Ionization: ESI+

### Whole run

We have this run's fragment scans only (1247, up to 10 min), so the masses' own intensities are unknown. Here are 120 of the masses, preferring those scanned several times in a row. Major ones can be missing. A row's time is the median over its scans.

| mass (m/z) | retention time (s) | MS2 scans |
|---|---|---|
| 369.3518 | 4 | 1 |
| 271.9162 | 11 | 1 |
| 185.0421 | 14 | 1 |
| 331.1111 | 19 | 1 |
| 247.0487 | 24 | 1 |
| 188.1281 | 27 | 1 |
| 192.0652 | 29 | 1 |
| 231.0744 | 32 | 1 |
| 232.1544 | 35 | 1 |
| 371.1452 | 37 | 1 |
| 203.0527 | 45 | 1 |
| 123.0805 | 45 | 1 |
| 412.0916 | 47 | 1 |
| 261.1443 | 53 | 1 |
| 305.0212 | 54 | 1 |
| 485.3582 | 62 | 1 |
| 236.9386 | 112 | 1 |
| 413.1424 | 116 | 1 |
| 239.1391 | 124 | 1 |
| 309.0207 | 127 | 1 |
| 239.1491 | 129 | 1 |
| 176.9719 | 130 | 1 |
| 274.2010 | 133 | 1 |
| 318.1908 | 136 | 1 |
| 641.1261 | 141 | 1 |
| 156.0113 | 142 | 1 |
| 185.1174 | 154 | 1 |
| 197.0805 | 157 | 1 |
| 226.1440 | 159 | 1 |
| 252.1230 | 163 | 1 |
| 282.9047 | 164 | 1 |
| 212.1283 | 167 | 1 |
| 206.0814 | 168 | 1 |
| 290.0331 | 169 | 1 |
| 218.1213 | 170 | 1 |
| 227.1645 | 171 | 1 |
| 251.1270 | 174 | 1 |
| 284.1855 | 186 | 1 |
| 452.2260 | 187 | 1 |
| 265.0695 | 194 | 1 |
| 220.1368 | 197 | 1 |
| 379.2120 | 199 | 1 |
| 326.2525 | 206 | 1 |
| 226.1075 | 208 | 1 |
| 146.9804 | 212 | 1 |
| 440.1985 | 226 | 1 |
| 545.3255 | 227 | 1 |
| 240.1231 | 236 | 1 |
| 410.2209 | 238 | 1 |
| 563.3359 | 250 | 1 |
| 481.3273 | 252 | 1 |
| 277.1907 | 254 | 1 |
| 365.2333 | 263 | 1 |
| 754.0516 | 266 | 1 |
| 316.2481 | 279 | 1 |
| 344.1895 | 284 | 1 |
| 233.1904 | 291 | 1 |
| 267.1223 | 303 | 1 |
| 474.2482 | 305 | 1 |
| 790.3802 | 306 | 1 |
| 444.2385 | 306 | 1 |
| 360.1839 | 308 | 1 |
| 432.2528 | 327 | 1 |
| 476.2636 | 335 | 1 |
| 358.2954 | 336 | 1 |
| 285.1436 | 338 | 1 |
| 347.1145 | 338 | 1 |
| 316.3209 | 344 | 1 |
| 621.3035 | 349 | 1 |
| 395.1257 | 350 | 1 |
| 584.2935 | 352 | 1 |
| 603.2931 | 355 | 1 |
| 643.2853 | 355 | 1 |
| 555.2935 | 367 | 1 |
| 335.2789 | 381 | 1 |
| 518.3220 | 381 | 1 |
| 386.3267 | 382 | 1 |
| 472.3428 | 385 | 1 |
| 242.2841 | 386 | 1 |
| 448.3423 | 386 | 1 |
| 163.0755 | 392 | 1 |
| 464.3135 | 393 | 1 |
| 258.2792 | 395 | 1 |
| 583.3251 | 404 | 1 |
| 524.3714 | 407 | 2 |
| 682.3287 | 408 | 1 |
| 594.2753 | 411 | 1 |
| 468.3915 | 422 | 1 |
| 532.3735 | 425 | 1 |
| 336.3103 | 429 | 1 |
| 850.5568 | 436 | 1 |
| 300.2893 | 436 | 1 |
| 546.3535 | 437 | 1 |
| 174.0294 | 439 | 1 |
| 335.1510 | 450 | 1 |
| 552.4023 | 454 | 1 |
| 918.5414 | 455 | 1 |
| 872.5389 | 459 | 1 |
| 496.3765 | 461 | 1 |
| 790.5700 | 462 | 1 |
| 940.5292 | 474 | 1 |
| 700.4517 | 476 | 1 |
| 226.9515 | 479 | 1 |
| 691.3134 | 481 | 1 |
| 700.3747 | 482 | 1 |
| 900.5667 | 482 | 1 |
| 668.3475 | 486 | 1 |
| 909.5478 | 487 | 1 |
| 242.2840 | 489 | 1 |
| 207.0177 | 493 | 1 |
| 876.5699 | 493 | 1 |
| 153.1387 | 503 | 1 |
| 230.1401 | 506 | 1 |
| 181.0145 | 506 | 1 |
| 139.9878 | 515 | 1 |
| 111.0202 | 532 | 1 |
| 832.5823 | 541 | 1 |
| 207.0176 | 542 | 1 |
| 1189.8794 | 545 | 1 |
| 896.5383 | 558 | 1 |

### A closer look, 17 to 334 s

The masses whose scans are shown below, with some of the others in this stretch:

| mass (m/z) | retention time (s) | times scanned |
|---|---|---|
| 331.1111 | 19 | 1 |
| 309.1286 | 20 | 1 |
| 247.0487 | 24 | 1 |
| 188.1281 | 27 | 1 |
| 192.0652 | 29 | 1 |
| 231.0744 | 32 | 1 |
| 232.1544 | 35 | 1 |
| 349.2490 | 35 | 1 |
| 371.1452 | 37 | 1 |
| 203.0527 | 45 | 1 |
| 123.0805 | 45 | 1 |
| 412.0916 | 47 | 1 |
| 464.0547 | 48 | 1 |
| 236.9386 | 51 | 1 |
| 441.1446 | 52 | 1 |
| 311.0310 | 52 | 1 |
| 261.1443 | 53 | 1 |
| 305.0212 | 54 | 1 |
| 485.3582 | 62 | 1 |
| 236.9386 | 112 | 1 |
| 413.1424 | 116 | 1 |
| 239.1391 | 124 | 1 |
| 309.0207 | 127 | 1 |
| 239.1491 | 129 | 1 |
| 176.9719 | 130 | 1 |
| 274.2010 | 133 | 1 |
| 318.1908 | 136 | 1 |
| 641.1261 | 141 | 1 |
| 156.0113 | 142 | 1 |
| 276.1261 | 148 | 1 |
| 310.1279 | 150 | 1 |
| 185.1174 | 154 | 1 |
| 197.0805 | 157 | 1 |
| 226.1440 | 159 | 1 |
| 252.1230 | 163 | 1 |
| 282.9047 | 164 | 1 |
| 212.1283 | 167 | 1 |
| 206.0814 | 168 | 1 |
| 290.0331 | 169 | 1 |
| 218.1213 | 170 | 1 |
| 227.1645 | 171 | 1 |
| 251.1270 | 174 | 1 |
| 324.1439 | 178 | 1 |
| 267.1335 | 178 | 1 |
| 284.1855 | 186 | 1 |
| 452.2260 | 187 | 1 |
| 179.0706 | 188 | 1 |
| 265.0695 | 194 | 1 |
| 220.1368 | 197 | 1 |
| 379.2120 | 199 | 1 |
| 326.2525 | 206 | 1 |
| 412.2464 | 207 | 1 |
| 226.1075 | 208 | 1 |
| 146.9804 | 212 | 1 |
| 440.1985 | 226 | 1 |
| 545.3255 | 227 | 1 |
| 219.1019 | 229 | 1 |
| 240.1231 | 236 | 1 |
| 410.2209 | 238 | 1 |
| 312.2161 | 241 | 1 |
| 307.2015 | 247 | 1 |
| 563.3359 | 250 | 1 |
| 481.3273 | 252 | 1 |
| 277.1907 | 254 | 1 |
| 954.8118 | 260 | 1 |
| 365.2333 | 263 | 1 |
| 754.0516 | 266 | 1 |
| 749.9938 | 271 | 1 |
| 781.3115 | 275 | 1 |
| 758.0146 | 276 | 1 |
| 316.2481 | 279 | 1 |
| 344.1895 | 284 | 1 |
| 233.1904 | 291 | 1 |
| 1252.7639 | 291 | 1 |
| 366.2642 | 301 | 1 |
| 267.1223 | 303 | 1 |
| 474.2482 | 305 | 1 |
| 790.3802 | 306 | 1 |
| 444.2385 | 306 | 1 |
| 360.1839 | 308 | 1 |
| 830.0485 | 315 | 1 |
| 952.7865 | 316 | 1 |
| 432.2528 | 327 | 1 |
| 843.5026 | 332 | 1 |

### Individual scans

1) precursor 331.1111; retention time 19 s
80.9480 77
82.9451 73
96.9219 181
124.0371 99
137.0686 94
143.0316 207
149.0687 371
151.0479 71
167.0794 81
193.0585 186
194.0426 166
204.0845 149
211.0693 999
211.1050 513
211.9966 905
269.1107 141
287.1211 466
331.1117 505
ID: Likely formula C11H20N2O8 ([M+Na]+, ion C11H20N2NaO8+). Confidence 0.98. Likely class: Carboxylic acids and derivatives.
Ranked candidates for C11H20N2O8 [M+Na]+:
NC(=O)CCC(NC(C=O)C(O)C(O)C(O)CO)C(=O)O (in silico) 0.14
NC(CCC(=O)NC(C=O)C(O)C(O)C(O)CO)C(=O)O 0.04
other 0.82
Annotated peaks:
124.0371 C4H7NNaO2+
137.0686 C5H10N2NaO+ (loss of C6H10O7)
143.0316 C4H8NaO4+ (loss of C7H12N2O4)
149.0687 C6H10N2NaO+ (loss of C5H10O7)
151.0479 C5H8N2NaO2+ (loss of C6H12O6)
167.0794 C6H12N2NaO2+ (loss of C5H8O6)
193.0585 C7H10N2NaO3+ (loss of C4H10O5)
194.0426 C7H9NNaO4+ (loss of C4H11NO4)
204.0845 C6H15NNaO5+ (loss of C5H5NO3)
211.0693 C7H12N2NaO4+ (loss of C4H8O4)
211.1050 C8H16N2NaO3+ (loss of C3H4O5)
269.1107 C10H18N2NaO5+ (loss of CH2O3)
287.1211 C10H20N2NaO6+ (loss of CO2)
331.1117 C11H20N2NaO8+ precursor

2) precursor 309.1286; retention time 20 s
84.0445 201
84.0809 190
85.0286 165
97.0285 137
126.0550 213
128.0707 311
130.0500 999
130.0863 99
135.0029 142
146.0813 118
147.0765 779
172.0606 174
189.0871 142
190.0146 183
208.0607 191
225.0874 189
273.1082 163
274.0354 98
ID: Comes out with scan 1, and together they fit one molecule, C11H20N2O8, as [M+Na]+ there and [M+H]+ here. That would make the ion C11H21N2O8+.
Ranked candidates for C11H20N2O8 [M+H]+:
NC(=O)CCC(NCC1(O)OCC(O)C(O)C1O)C(=O)O 0.12
NC(=O)CCC(NCC(=O)C(O)C(O)C(O)CO)C(=O)O 0.10
NC(=O)CCC(NC(C=O)C(O)C(O)C(O)CO)C(=O)O (in silico) 0.09
NC(=O)CCC(NC1OC(CO)C(O)C(O)C1O)C(=O)O 0.05
other 0.64
Annotated peaks:
84.0445 C4H6NO+
84.0809 C5H10N+
85.0286 C4H5O2+
97.0285 C5H5O2+
126.0550 C6H8NO2+ (loss of C5H13NO6)
128.0707 C6H10NO2+ (loss of C5H11NO6)
130.0500 C5H8NO3+ (loss of C6H13NO5)
130.0863 C6H12NO2+ (loss of C5H9NO6)
135.0029 C2H3N2O5+ (loss of C9H18O3)
146.0813 C6H12NO3+ (loss of C5H9NO5)
147.0765 C5H11N2O3+ (loss of C6H10O5)
172.0606 C7H10NO4+ (loss of C4H11NO4)
189.0871 C7H13N2O4+ (loss of C4H8O4)
208.0607 C10H10NO4+
225.0874 C10H13N2O4+
273.1082 C11H17N2O6+ (loss of 2 H2O)

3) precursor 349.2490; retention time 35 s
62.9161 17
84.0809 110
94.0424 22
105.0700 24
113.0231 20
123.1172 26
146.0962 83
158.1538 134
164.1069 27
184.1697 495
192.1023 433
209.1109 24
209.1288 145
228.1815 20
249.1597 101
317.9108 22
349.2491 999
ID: Likely formula C20H32N2O3 ([M+H]+, ion C20H33N2O3+). Confidence 0.87.
Ranked candidates for C20H32N2O3 [M+H]+:
CC1(C)CC(O)CC(C)(C)N1CCNC(Cc1ccccc1)C(=O)O (in silico) 0.22
other 0.78
Annotated peaks:
84.0809 C5H10N+
105.0700 C8H9+
113.0231 C5H5O3+
123.1172 C9H15+
146.0962 C10H12N+
158.1538 C9H20NO+ (loss of C11H13NO2)
164.1069 C10H14NO+ (loss of C10H19NO2)
184.1697 C11H22NO+ (loss of C9H11NO2)
192.1023 C11H14NO2+ (loss of C9H19NO)
209.1288 C11H17N2O2+ (loss of C9H16O)
249.1597 C14H21N2O2+ (loss of C6H12O)
349.2491 C20H33N2O3+ precursor

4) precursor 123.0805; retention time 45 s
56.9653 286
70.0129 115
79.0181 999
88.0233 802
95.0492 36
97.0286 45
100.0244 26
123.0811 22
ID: Likely formula C8H10O ([M+H]+, ion C8H11O+). Some main peaks are unassigned, so the spectrum may be mixed.

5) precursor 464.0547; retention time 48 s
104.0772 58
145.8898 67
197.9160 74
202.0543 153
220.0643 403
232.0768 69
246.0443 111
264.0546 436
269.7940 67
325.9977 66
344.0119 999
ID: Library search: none. No formula scored well.

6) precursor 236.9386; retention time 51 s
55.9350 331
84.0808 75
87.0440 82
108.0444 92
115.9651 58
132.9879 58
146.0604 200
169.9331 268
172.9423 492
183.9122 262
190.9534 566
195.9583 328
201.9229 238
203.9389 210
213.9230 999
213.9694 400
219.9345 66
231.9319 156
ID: Likely inorganic or metal-containing ion. Confidence 0.80.

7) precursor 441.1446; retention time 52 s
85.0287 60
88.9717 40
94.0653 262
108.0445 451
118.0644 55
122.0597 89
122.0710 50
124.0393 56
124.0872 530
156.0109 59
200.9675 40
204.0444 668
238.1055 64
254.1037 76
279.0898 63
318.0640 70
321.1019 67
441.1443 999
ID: [M+H]+ of C18H24N4O7S, probably Cc1cc(C)nc(NS(=O)(=O)c2ccc(NC3OC(CO)C(O)C(O)C3O)cc2)n1. Confidence 0.72. Likely class: Benzene and substituted derivatives.
Ranked candidates for C18H24N4O7S [M+H]+:
Cc1cc(C)nc(NS(=O)(=O)c2ccc(NC3OC(CO)C(O)C(O)C3O)cc2)n1 0.72
other 0.28
Annotated peaks:
85.0287 C4H5O2+
94.0653 C6H8N+
108.0445 C6H6NO+
118.0644 C8H8N+
122.0597 C7H8NO+
122.0710 C6H8N3+ from *Nc1nc(C)cc(C)n1
124.0393 C6H6NO2+
124.0872 C6H10N3+ from *Nc1nc(C)cc(C)n1
156.0109 C6H6NO2S+
279.0898 C11H19O6S+ (loss of C7H6N4O)
318.0640 C12H16NO7S+ from *S(=O)(=O)c1ccc(NC2OC(CO)C(O)C(O)C2O)cc1
441.1443 C18H25N4O7S+ precursor

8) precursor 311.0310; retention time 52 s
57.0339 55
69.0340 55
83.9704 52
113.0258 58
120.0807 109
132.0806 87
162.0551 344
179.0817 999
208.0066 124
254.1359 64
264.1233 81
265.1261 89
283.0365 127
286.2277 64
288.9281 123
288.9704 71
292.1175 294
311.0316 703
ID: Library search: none. Formula candidates: C10H12N2NaO6S+ 0.29. Precursor loses CO to 283.0365. Fragments with one fitting formula: 69.0340 C4H5O+, 57.0339 C3H5O+.

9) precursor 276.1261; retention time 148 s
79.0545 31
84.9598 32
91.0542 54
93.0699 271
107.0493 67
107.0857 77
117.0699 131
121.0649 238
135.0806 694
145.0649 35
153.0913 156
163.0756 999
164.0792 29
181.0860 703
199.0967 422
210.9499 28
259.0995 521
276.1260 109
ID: Likely formula C12H18O4S ([M+NH4]+, ion C12H22NO4S+). Confidence 0.93.
Annotated peaks:
91.0542 C7H7+
93.0699 C7H9+ (loss of C5H13NO4S)
107.0493 C7H7O+
107.0857 C8H11+ (loss of C4H11NO4S)
117.0699 C9H9+
121.0649 C8H9O+
135.0806 C9H11O+
153.0913 C9H13O2+ (loss of C3H9NO2S)
163.0756 C10H11O2+
181.0860 C10H13O3+
199.0967 C10H15O4+ (loss of C2H7NS)
259.0995 C12H19O4S+ (loss of NH3)
276.1260 C12H22NO4S+ precursor

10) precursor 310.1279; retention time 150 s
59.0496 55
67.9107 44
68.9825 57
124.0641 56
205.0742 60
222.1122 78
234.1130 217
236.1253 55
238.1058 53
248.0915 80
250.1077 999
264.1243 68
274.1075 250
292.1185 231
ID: Tentative composition C15H20NO6+. Confidence 0.88.
Annotated peaks:
59.0496 C3H7O+
222.1122 C12H16NO3+ (loss of C3H4O3)
234.1130 C13H16NO3+ (loss of C2H4O3)
248.0915 C13H14NO4+ (loss of C2H6O2)
250.1077 C13H16NO4+ (loss of C2H4O2)
264.1243 C14H18NO4+ (loss of CH2O2)
274.1075 C15H16NO4+ (loss of 2 H2O)
292.1185 C15H18NO5+ (loss of H2O)

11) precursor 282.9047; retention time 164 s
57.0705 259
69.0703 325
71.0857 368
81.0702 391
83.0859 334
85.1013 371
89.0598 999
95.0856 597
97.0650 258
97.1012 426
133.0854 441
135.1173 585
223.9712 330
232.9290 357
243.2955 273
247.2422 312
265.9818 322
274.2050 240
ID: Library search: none. No formula scored well. Fragments with one fitting formula: 81.0702 C6H9+, 71.0857 C5H11+, 69.0703 C5H9+, 57.0705 C4H9+.

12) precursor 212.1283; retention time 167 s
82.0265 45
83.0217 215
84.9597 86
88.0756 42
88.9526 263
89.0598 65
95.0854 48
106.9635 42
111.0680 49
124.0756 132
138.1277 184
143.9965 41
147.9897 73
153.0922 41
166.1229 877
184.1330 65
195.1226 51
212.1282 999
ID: Ion formula C11H18NO3+; adduct and structure open. Confidence 0.98.
Annotated peaks:
88.0756 C4H10NO+ (loss of C7H8O2)
95.0854 C7H11+ (loss of C4H7NO3)
124.0756 C7H10NO+ (loss of C4H8O2)
138.1277 C9H16N+ (loss of C2H2O3)
166.1229 C10H16NO+ (loss of CH2O2)
184.1330 C10H18NO2+ (loss of CO)
212.1282 C11H18NO3+ precursor

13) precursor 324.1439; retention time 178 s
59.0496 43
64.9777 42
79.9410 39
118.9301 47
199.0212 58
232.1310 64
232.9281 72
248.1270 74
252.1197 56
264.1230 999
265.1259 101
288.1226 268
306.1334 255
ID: Likely formula C16H21NO6 ([M+H]+, ion C16H22NO6+). Confidence 0.70.
Ranked candidates for C16H21NO6 [M+H]+:
3-morpholin-4-yl-4-oxo-4-(2-phenoxyethoxy)butanoic acid, O=C(O)CC(C(=O)OCCOc1ccccc1)N1CCOCC1 0.13
other 0.87
Annotated peaks:
59.0496 C3H7O+
264.1230 C14H18NO4+ (loss of C2H4O2)
288.1226 C16H18NO4+ (loss of 2 H2O)
306.1334 C16H20NO5+ (loss of H2O)

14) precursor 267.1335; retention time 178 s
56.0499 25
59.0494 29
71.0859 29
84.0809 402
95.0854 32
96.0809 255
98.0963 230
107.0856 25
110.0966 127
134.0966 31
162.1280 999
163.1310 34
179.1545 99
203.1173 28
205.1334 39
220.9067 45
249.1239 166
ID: Formula C13H18N2O4 ([M+H]+), rings plus double bonds: 6. No structure assigned.
Annotated peaks:
84.0809 C5H10N+ (loss of C8H9NO4)
96.0809 C6H10N+ (loss of C7H9NO4)
98.0963 C6H12N+ (loss of C7H7NO4)
110.0966 C7H12N+ (loss of C6H7NO4)
162.1280 C11H16N+ (loss of C2H3NO4)
179.1545 C11H19N2+ (loss of C2O4)
249.1239 C13H17N2O3+ (loss of H2O)

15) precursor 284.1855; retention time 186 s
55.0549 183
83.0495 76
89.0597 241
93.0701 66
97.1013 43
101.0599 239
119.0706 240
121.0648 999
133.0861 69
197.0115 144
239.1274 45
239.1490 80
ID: Ion formula C15H26NO4+; adduct and structure open. Confidence 0.98.
Annotated peaks:
55.0549 C4H7+
83.0495 C5H7O+
93.0701 C7H9+ (loss of C8H17NO4)
97.1013 C7H13+ (loss of C8H13NO4)
101.0599 C5H9O2+ (loss of C10H17NO2)
119.0706 C5H11O3+ (loss of C10H15NO)
121.0648 C8H9O+ (loss of C7H17NO3)
239.1274 C13H19O4+ (loss of C2H7N)

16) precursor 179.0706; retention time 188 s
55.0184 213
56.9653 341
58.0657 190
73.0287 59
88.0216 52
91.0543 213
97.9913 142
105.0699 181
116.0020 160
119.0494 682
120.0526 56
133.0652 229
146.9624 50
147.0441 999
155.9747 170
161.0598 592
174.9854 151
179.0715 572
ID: Likely formula C10H10O3 ([M+H]+, ion C10H11O3+). Confidence 0.93.
Ranked candidates for C10H10O3 [M+H]+:
Coniferyl aldehyde, COc1cc(C=CC=O)ccc1O 0.18
3-(3-hydroxy-4-methoxyphenyl)prop-2-enal, COc1ccc(C=CC=O)cc1O 0.05
Methyl 4-hydroxycinnamate, COC(=O)C=Cc1ccc(O)cc1 0.05
other 0.72
Annotated peaks:
55.0184 C3H3O+ (loss of C7H8O2)
73.0287 C3H5O2+ (loss of C7H6O)
91.0543 C7H7+ (loss of C3H4O3)
105.0699 C8H9+ (loss of C2H2O3)
119.0494 C8H7O+ (loss of C2H4O2)
133.0652 C9H9O+ (loss of CH2O2)
147.0441 C9H7O2+ (loss of CH4O)
161.0598 C10H9O2+ (loss of H2O)
179.0715 C10H11O3+ precursor

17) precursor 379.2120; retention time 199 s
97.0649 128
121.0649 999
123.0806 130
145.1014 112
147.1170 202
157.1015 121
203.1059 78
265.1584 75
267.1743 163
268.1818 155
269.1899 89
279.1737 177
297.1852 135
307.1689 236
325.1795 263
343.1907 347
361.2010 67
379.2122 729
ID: Level 3: related to the [M+H]+ ion of Hydrocortisone, CC12CCC(=O)C=C1CCC1C2C(O)CC2(C)C1CCC2(O)C(=O)CO, with +O (+15.9949 Da). 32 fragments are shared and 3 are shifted. So [M+H]+ of C21H30O6. The scaffold is a hypothesis.
Annotated peaks:
97.0649 C6H9O+
121.0649 C8H9O+
123.0806 C8H11O+
145.1014 C11H13+
147.1170 C11H15+
157.1015 C12H13+
267.1743 C19H23O+
269.1899 C19H25O+ (loss of C2H6O5)
297.1852 C20H25O2+
325.1795 C21H25O3+ (loss of 3 H2O)
379.2122 C21H31O6+ precursor

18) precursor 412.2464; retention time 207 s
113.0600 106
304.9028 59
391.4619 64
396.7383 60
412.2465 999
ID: Ion formula C23H35NNaO4+; adduct and structure open. Another ion of the same compound would help confirm this.

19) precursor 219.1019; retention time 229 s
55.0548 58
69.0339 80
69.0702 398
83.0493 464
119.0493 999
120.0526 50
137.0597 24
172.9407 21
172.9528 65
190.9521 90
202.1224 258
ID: Ion formula C13H15O3+; adduct and structure open. Confidence 0.99.
Annotated peaks:
55.0548 C4H7+ (loss of C9H8O3)
69.0339 C4H5O+ (loss of C9H10O2)
69.0702 C5H9+ (loss of C8H6O3)
83.0493 C5H7O+ (loss of C8H8O2)
119.0493 C8H7O+ (loss of C5H8O2)

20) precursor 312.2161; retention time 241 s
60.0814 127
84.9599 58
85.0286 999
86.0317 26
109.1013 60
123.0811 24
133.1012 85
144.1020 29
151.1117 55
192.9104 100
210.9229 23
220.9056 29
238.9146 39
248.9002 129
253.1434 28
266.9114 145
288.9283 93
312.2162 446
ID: acylcarnitine; CAR 10:2; C17H29NO4; [M+H]+.
Annotated peaks:
60.0814 C3H10N+
85.0286 C4H5O2+
109.1013 C8H13+
133.1012 C10H13+ (loss of C7H17NO4)
151.1117 C10H15O+ (loss of C7H15NO3)
312.2162 C17H30NO4+ precursor

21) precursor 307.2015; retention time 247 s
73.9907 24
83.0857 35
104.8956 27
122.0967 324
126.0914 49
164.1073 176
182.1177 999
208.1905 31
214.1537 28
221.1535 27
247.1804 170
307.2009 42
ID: Tentative composition C17H27N2O3+. Confidence 0.51.
Annotated peaks:
122.0967 C8H12N+ (loss of C9H15NO3)
126.0914 C7H12NO+ (loss of C10H15NO2)
164.1073 C10H14NO+ (loss of C7H13NO2)
182.1177 C10H16NO2+ (loss of C7H11NO)
247.1804 C15H23N2O+ (loss of C2H4O2)
307.2009 C17H27N2O3+ precursor

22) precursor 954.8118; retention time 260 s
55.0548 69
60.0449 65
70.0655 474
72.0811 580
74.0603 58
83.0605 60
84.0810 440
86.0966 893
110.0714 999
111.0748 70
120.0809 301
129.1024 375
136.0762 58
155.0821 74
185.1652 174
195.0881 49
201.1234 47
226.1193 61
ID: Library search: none. No formula scored well. Fragments with one fitting formula: 155.0821 C7H11N2O2+, 136.0762 C8H10NO+, 129.1024 C6H13N2O+, 120.0809 C8H10N+, 110.0714 C5H8N3+, 86.0966 C5H12N+, 84.0810 C5H10N+, 83.0605 C4H7N2+, 74.0603 C3H8NO+, 72.0811 C4H10N+, 70.0655 C4H8N+, 60.0449 C2H6NO+, 55.0548 C4H7+. Often a marker: 120.0809 (phenylalanine immonium), 110.0714 (histidine immonium), 86.0966 (leucine or isoleucine immonium); isomers are possible.

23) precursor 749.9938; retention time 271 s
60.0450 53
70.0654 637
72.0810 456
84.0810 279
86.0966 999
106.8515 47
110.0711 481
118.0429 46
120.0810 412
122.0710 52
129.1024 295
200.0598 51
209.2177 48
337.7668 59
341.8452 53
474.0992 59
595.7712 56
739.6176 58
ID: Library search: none. No formula scored well. Fragments with one fitting formula: 129.1024 C6H13N2O+, 122.0710 C6H8N3+, 120.0810 C8H10N+, 110.0711 C5H8N3+, 86.0966 C5H12N+, 84.0810 C5H10N+, 72.0810 C4H10N+, 70.0654 C4H8N+, 60.0450 C2H6NO+. Often a marker: 120.0810 (phenylalanine immonium), 110.0711 (histidine immonium), 86.0966 (leucine or isoleucine immonium); isomers are possible.

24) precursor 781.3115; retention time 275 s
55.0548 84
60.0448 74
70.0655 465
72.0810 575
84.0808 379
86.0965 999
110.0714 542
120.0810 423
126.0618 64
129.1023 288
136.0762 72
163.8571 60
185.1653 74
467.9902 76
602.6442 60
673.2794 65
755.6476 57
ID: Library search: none. No formula scored well. Fragments with one fitting formula: 136.0762 C8H10NO+, 129.1023 C6H13N2O+, 120.0810 C8H10N+, 110.0714 C5H8N3+, 86.0965 C5H12N+, 84.0808 C5H10N+, 72.0810 C4H10N+, 70.0655 C4H8N+, 60.0448 C2H6NO+, 55.0548 C4H7+. Often a marker: 120.0810 (phenylalanine immonium), 110.0714 (histidine immonium), 86.0965 (leucine or isoleucine immonium); isomers are possible.

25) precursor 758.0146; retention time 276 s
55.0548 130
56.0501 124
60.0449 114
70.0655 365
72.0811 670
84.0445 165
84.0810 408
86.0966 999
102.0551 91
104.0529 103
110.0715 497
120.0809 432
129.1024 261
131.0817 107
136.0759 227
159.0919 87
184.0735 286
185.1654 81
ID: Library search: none. No formula scored well. Fragments with one fitting formula: 159.0919 C10H11N2+, 136.0759 C8H10NO+, 131.0817 C5H11N2O2+, 129.1024 C6H13N2O+, 120.0809 C8H10N+, 110.0715 C5H8N3+, 102.0551 C4H8NO2+, 86.0966 C5H12N+, 84.0810 C5H10N+, 84.0445 C4H6NO+, 72.0811 C4H10N+, 70.0655 C4H8N+, 60.0449 C2H6NO+, 56.0501 C3H6N+, 55.0548 C4H7+. Often a marker: 136.0759 (tyrosine immonium), 120.0809 (phenylalanine immonium), 110.0715 (histidine immonium); isomers are possible.

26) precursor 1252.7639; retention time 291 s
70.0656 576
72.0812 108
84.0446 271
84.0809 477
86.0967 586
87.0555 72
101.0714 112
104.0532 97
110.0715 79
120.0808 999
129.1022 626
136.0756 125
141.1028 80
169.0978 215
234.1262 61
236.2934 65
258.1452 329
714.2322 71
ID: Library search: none. No formula scored well. Fragments with one fitting formula: 169.0978 C8H13N2O2+, 141.1028 C7H13N2O+, 136.0756 C8H10NO+, 129.1022 C6H13N2O+, 120.0808 C8H10N+, 110.0715 C5H8N3+, 101.0714 C4H9N2O+, 87.0555 C3H7N2O+, 86.0967 C5H12N+, 84.0809 C5H10N+, 84.0446 C4H6NO+, 72.0812 C4H10N+, 70.0656 C4H8N+. Often a marker: 120.0808 (phenylalanine immonium), 86.0967 (leucine or isoleucine immonium), 84.0809 (lysine or pipecolate immonium); isomers are possible.

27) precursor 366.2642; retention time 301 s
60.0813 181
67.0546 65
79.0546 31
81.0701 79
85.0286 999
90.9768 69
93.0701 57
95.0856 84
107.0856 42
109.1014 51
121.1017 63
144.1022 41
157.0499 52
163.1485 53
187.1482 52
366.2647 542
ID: Ion formula C21H36NO4+; adduct and structure open. Confidence 1.00. Likely class: Fatty Acyls.
Annotated peaks:
60.0813 C3H10N+
67.0546 C5H7+
81.0701 C6H9+
85.0286 C4H5O2+
93.0701 C7H9+
95.0856 C7H11+
107.0856 C8H11+
109.1014 C8H13+
121.1017 C9H13+
144.1022 C7H14NO2+
157.0499 C7H9O4+
163.1485 C12H19+
187.1482 C14H19+ (loss of C7H17NO4)
366.2647 C21H36NO4+ precursor

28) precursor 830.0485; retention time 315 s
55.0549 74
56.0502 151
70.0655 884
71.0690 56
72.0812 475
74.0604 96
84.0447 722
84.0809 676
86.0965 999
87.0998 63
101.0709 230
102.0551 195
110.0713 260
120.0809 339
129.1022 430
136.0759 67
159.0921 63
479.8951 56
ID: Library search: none. No formula scored well. Fragments with one fitting formula: 159.0921 C10H11N2+, 136.0759 C8H10NO+, 129.1022 C6H13N2O+, 120.0809 C8H10N+, 110.0713 C5H8N3+, 102.0551 C4H8NO2+, 101.0709 C4H9N2O+, 86.0965 C5H12N+, 84.0809 C5H10N+, 84.0447 C4H6NO+, 74.0604 C3H8NO+, 72.0812 C4H10N+, 70.0655 C4H8N+, 56.0502 C3H6N+, 55.0549 C4H7+. Often a marker: 120.0809 (phenylalanine immonium), 110.0713 (histidine immonium), 86.0965 (leucine or isoleucine immonium); isomers are possible.

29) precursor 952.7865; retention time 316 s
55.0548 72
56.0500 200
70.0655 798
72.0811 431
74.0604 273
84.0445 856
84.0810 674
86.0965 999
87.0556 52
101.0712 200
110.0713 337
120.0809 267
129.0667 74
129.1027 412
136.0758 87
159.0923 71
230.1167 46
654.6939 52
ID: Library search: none. No formula scored well. Fragments with one fitting formula: 159.0923 C10H11N2+, 136.0758 C8H10NO+, 129.1027 C6H13N2O+, 120.0809 C8H10N+, 110.0713 C5H8N3+, 101.0712 C4H9N2O+, 87.0556 C3H7N2O+, 86.0965 C5H12N+, 84.0810 C5H10N+, 84.0445 C4H6NO+, 74.0604 C3H8NO+, 72.0811 C4H10N+, 70.0655 C4H8N+, 56.0500 C3H6N+, 55.0548 C4H7+. Often a marker: 120.0809 (phenylalanine immonium), 110.0713 (histidine immonium), 86.0965 (leucine or isoleucine immonium); isomers are possible.

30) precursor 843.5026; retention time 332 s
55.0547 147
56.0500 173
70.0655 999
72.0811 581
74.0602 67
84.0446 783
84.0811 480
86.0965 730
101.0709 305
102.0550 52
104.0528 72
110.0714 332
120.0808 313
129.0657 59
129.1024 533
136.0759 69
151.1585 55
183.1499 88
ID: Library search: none. No formula scored well. Fragments with one fitting formula: 136.0759 C8H10NO+, 129.1024 C6H13N2O+, 129.0657 C5H9N2O2+, 120.0808 C8H10N+, 110.0714 C5H8N3+, 102.0550 C4H8NO2+, 101.0709 C4H9N2O+, 86.0965 C5H12N+, 84.0811 C5H10N+, 84.0446 C4H6NO+, 74.0602 C3H8NO+, 72.0811 C4H10N+, 70.0655 C4H8N+, 56.0500 C3H6N+, 55.0547 C4H7+. Often a marker: 120.0808 (phenylalanine immonium), 110.0714 (histidine immonium), 86.0965 (leucine or isoleucine immonium); isomers are possible.

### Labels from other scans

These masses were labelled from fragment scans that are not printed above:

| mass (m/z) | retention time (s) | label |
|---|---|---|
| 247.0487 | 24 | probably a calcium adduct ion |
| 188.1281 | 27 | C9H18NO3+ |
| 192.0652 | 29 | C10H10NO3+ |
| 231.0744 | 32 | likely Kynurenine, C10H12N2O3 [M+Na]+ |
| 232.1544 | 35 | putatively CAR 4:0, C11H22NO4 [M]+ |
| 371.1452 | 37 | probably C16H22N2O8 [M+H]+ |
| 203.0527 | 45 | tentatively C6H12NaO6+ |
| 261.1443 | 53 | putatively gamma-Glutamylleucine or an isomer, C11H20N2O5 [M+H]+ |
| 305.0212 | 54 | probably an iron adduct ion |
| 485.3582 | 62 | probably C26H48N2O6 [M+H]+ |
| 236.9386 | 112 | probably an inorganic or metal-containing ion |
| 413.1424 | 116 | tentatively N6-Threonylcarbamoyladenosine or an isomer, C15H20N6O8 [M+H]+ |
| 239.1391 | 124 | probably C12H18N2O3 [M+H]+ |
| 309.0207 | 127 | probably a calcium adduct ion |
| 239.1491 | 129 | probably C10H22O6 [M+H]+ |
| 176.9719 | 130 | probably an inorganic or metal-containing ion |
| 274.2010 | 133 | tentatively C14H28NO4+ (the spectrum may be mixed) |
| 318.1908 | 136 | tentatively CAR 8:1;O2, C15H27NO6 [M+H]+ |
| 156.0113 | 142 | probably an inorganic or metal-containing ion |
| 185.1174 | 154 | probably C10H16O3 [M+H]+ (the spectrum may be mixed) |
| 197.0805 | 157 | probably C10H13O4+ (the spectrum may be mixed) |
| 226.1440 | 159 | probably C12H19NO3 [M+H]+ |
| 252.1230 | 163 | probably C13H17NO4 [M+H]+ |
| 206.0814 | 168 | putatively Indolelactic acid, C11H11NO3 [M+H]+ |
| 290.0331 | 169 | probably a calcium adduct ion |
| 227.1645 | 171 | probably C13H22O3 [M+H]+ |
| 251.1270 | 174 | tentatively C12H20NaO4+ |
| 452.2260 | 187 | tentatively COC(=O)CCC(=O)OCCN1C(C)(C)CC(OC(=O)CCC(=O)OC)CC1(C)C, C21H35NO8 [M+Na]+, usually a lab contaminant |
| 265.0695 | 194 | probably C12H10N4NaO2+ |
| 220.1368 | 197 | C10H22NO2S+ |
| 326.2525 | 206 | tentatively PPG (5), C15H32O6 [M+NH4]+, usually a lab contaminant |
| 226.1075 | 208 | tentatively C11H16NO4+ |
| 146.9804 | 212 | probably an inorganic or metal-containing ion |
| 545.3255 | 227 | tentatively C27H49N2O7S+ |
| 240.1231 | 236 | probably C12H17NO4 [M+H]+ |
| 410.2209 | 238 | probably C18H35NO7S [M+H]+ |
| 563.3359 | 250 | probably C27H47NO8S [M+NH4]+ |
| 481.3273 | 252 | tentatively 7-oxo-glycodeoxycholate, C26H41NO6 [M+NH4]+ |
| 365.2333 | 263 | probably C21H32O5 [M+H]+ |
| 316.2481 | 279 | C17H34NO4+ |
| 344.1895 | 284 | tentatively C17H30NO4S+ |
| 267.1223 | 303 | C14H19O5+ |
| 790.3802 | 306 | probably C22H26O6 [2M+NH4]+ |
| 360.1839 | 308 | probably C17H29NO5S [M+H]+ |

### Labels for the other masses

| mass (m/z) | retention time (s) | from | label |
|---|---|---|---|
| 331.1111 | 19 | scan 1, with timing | probably [M+Na]+ of the molecule that gives 309.1286 (C11H20N2O8) |
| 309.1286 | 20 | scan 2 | probably C11H20N2O8 [M+H]+ |
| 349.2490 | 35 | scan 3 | probably C20H32N2O3 [M+H]+ |
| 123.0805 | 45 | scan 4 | probably C8H10O [M+H]+ (the spectrum may be mixed) |
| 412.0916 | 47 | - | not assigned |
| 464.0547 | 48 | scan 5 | not assigned |
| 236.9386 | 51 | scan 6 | probably an inorganic or metal-containing ion |
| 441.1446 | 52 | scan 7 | likely Cc1cc(C)nc(NS(=O)(=O)c2ccc(NC3OC(CO)C(O)C(O)C3O)cc2)n1, C18H24N4O7S [M+H]+ |
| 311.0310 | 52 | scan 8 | not assigned |
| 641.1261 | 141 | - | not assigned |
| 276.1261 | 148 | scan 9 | probably C12H18O4S [M+NH4]+ |
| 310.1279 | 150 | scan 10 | tentatively C15H20NO6+ |
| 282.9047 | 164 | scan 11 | not assigned |
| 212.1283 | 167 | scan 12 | C11H18NO3+ |
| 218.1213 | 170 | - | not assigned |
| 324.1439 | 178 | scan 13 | probably C16H21NO6 [M+H]+ |
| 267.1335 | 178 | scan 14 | probably C13H18N2O4 [M+H]+ |
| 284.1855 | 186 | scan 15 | C15H26NO4+ |
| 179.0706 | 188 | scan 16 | probably C10H10O3 [M+H]+ |
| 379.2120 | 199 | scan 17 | probably C21H30O6 [M+H]+ |
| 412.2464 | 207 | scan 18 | probably C23H35NNaO4+ |
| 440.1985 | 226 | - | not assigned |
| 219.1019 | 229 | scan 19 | C13H15O3+ |
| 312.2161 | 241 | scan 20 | CAR 10:2, C17H29NO4 [M+H]+ |
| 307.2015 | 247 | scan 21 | tentatively C17H27N2O3+ |
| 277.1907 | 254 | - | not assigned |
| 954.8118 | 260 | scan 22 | not assigned |
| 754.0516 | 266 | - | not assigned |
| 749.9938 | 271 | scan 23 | not assigned |
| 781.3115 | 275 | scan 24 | not assigned |
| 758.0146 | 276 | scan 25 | not assigned |
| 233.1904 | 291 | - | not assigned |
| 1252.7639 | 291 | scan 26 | not assigned |
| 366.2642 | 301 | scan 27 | C21H36NO4+ |
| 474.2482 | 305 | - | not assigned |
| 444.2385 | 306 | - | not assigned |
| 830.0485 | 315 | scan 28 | not assigned |
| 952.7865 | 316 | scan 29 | not assigned |
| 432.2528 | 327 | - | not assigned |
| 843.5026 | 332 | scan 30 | not assigned |

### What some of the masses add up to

- At 20 s, 2 masses probably come from one molecule, C11H20N2O8: 309.1286 [M+H]+ and 331.1111 [M+Na]+.